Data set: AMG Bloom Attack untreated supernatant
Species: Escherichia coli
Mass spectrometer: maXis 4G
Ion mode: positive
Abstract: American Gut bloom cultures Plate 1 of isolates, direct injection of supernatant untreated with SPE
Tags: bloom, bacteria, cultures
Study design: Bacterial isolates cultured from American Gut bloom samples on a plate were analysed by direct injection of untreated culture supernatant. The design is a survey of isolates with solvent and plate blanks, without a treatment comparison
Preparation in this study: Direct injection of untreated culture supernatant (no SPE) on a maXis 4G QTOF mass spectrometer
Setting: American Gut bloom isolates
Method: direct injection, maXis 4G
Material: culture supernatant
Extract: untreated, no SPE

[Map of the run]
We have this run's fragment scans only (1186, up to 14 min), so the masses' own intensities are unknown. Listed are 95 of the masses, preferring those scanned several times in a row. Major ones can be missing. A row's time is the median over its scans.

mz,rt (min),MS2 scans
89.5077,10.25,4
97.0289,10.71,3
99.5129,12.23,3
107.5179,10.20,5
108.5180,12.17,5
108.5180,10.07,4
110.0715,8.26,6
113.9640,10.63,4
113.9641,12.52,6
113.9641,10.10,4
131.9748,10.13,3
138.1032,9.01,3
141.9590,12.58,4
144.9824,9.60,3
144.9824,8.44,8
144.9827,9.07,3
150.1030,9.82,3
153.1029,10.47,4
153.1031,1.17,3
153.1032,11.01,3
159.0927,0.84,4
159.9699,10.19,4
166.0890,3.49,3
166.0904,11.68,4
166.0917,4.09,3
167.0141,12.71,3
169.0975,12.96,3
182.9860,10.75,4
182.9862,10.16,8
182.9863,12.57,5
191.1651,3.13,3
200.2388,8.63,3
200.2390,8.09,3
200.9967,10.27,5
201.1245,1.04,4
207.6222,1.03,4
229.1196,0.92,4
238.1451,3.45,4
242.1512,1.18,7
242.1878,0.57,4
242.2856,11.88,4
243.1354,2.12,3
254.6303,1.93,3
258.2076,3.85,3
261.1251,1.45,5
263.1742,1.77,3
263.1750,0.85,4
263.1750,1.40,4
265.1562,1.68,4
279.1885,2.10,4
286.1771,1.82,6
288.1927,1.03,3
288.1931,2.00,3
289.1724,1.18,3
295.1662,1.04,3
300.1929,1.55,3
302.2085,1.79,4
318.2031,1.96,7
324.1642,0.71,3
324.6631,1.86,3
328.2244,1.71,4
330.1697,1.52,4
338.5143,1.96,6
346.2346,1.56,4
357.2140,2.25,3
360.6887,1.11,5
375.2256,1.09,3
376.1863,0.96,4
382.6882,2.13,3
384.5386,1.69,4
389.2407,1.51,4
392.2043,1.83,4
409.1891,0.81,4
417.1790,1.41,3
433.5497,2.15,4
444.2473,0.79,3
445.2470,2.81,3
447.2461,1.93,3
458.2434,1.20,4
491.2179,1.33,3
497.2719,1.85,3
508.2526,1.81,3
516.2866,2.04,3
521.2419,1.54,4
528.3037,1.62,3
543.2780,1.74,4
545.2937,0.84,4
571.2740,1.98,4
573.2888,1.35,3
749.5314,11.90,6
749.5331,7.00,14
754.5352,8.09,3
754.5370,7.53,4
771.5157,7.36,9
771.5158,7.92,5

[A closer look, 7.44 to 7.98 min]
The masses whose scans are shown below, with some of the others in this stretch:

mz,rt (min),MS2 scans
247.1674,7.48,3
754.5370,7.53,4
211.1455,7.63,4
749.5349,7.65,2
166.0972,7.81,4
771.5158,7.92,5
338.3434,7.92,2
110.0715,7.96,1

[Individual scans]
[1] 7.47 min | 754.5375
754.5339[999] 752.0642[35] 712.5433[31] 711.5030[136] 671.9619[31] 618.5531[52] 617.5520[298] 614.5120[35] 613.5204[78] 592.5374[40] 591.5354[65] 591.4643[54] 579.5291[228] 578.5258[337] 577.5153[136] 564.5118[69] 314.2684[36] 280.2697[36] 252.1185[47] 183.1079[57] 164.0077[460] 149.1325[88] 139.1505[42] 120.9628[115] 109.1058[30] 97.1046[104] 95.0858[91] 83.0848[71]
Probably PE 35:1, C40H78NO8P, as [M+Na]+.
Peak formulas, by exact mass:
83.0848 = C6H11+
95.0858 = C7H11+
149.1325 = C11H17+
314.2684 = C18H36NO3+
613.5204 = C38H70NaO4+
617.5520 = C38H74NaO4+
754.5339 = C40H78NNaO8P+ precursor

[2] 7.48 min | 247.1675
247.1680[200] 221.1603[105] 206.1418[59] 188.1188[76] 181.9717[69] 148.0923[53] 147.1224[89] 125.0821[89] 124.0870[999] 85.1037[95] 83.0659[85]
Ion formula probably C12H19N6+. This scan alone may not settle the call.
Peak formulas, by exact mass:
124.0870 = C6H10N3+
125.0821 = C5H9N4+
188.1188 = C11H14N3+
206.1418 = C10H16N5+
247.1680 = C12H19N6+ precursor

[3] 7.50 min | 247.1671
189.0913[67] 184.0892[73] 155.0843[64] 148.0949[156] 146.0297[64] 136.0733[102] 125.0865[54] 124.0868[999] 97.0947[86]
Ion formula probably C12H19N6+. This scan alone may not settle the call.
Peak formulas, by exact mass:
124.0868 = C6H10N3+

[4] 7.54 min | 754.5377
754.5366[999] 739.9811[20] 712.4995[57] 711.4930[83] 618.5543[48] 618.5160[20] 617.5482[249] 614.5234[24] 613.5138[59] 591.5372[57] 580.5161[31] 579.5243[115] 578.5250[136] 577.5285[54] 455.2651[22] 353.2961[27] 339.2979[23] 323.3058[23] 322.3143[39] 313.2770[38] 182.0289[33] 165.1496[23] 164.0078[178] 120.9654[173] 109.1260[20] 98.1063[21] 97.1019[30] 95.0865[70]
Probably PE 35:1, C40H78NO8P, as [M+Na]+.
Peak formulas, by exact mass:
95.0865 = C7H11+
97.1019 = C7H13+
614.5234 = C34H74NNaO4P+
617.5482 = C38H74NaO4+
711.4930 = C38H73NaO8P+
754.5366 = C40H78NNaO8P+ precursor

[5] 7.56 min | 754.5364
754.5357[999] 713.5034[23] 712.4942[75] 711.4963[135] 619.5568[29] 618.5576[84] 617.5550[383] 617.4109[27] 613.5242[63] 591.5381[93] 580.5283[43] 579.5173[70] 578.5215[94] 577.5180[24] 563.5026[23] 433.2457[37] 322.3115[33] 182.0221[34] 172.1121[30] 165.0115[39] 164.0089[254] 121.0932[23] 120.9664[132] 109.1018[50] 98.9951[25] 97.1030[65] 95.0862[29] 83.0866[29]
Probably PE 35:1, C40H78NO8P, as [M+Na]+.
Peak formulas, by exact mass:
83.0866 = C6H11+
95.0862 = C7H11+
109.1018 = C8H13+
164.0089 = C2H8NNaO4P+
172.1121 = C12H14N+
580.5283 = C34H71NNaO4+
711.4963 = C38H73NaO8P+
712.4942 = C37H72NNaO8P+
754.5357 = C40H78NNaO8P+ precursor

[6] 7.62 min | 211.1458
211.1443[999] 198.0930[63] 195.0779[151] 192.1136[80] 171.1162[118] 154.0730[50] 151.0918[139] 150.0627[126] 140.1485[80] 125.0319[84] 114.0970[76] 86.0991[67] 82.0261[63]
Ion formula probably C11H19N2O2+. This scan alone may not settle the call.

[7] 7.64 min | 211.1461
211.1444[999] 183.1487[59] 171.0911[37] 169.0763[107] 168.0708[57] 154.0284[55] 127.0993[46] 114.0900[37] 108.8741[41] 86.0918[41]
Composition C11H19N2O2+; not identified further. This scan alone may not settle the call.

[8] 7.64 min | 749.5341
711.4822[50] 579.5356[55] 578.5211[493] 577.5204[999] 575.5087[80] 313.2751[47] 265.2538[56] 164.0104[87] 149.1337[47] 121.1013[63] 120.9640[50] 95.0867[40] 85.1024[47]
Likely formula C40H77O10P ([M+H]+, ion C40H78O10P+). Likely class: Glycerophospholipids.
Peak formulas, by exact mass:
85.1024 = C6H13+
95.0867 = C7H11+
121.1013 = C9H13+
149.1337 = C11H17+
265.2538 = C18H33O+
313.2751 = C19H37O3+
575.5087 = C37H67O4+
577.5204 = C37H69O4+
579.5356 = C37H71O4+

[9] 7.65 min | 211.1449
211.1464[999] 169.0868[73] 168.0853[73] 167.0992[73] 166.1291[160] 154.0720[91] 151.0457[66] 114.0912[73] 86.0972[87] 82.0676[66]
Likely formula C11H18N2O2 ([M+H]+, ion C11H19N2O2+).

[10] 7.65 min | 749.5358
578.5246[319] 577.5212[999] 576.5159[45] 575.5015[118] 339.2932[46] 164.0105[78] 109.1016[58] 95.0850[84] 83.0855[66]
Likely formula C40H77O10P ([M+H]+, ion C40H78O10P+). Likely class: Glycerophospholipids.
Peak formulas, by exact mass:
83.0855 = C6H11+
95.0850 = C7H11+
109.1016 = C8H13+
577.5212 = C37H69O4+

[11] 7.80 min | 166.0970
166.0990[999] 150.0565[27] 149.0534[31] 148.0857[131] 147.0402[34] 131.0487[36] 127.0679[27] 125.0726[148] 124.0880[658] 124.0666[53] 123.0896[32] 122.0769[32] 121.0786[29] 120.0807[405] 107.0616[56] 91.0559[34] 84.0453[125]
Likely formula C8H11N3O ([M+H]+, ion C8H12N3O+). This scan alone may not settle the call.
Peak formulas, by exact mass:
84.0453 = C4H6NO+
107.0616 = C6H7N2+
124.0880 = C6H10N3+
166.0990 = C8H12N3O+ precursor

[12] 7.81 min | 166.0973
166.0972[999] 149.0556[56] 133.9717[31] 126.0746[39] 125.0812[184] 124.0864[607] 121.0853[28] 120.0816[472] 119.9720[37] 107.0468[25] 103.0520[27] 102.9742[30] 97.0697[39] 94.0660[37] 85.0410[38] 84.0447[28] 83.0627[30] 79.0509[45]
Composition C8H12N3O+; not identified further. This scan alone may not settle the call.

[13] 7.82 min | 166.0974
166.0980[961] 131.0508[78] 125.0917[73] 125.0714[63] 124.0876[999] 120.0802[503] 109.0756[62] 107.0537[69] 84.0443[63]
Likely formula C8H11N3O ([M+H]+, ion C8H12N3O+). This scan alone may not settle the call.
Peak formulas, by exact mass:
84.0443 = C4H6NO+
109.0756 = C6H9N2+
124.0876 = C6H10N3+
125.0714 = C6H9N2O+
166.0980 = C8H12N3O+ precursor

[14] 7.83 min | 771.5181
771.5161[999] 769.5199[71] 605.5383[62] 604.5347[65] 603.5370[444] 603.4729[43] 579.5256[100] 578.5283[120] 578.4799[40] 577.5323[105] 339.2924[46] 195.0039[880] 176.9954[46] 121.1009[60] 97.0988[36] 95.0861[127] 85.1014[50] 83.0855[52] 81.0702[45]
Likely formula C40H77O10P ([M+Na]+, ion C40H77NaO10P+). Likely class: Glycerophospholipids.
Peak formulas, by exact mass:
81.0702 = C6H9+
83.0855 = C6H11+
85.1014 = C6H13+
95.0861 = C7H11+
121.1009 = C9H13+
195.0039 = C3H9NaO6P+
339.2924 = C21H39O3+
771.5161 = C40H77NaO10P+ precursor

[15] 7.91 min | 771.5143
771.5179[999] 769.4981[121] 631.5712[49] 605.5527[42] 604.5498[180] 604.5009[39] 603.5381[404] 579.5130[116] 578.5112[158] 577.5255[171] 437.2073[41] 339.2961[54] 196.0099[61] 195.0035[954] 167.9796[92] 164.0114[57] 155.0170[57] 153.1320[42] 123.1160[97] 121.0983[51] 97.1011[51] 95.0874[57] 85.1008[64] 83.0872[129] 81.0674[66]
Likely formula C40H77O10P ([M+Na]+, ion C40H77NaO10P+). Likely class: Glycerophospholipids.
Peak formulas, by exact mass:
85.1008 = C6H13+
97.1011 = C7H13+
195.0035 = C3H9NaO6P+
771.5179 = C40H77NaO10P+ precursor

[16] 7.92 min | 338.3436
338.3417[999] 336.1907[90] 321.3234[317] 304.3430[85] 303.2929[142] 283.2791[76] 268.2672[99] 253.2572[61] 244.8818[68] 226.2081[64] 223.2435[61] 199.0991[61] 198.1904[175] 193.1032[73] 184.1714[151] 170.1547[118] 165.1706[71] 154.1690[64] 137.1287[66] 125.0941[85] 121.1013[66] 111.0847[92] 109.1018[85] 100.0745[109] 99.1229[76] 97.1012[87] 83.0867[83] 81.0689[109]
Composition C22H44NO+; not identified further. This scan alone may not settle the call.

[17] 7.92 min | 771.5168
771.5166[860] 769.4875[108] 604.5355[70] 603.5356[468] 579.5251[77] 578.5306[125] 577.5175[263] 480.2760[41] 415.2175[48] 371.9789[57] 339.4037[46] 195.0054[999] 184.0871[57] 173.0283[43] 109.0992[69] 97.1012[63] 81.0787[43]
Likely formula C40H77O10P ([M+Na]+, ion C40H77NaO10P+). Likely class: Glycerophospholipids.
Peak formulas, by exact mass:
97.1012 = C7H13+
577.5175 = C35H70NaO4+
771.5166 = C40H77NaO10P+ precursor

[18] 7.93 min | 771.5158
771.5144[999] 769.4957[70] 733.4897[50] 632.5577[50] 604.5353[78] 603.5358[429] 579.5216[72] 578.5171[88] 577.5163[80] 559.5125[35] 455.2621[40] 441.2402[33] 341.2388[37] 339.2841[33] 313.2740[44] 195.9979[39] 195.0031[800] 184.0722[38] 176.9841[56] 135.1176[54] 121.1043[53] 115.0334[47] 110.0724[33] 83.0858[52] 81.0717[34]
Likely formula C40H77O10P ([M+Na]+, ion C40H77NaO10P+). Likely class: Glycerophospholipids.
Peak formulas, by exact mass:
83.0858 = C6H11+
135.1176 = C10H15+
195.0031 = C3H9NaO6P+
313.2740 = C19H37O3+
441.2402 = C21H39NaO6P+
559.5125 = C37H67O3+
771.5144 = C40H77NaO10P+ precursor

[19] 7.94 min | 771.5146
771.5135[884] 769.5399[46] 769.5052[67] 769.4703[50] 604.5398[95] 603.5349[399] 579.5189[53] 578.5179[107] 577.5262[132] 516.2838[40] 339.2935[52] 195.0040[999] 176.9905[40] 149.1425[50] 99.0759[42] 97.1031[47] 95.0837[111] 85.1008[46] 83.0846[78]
Likely formula C40H77O10P ([M+Na]+, ion C40H77NaO10P+). Likely class: Glycerophospholipids.
Peak formulas, by exact mass:
85.1008 = C6H13+
195.0040 = C3H9NaO6P+
771.5135 = C40H77NaO10P+ precursor

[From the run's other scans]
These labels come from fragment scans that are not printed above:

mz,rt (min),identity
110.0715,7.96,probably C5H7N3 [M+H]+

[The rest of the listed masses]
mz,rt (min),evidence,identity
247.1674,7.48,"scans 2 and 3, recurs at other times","tentatively C12H19N6+ (perhaps background, or a peak's tail)"
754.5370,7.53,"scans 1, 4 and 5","likely PE 35:1, C40H78NO8P [M+Na]+"
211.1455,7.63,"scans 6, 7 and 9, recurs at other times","probably C11H18N2O2 [M+H]+ (perhaps background, or a peak's tail)"
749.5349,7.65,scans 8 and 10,probably C40H77O10P [M+H]+
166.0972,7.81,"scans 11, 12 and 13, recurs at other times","probably C8H11N3O [M+H]+ (perhaps background, or a peak's tail)"
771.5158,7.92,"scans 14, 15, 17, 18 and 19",probably C40H77O10P [M+Na]+
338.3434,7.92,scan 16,probably C22H44NO+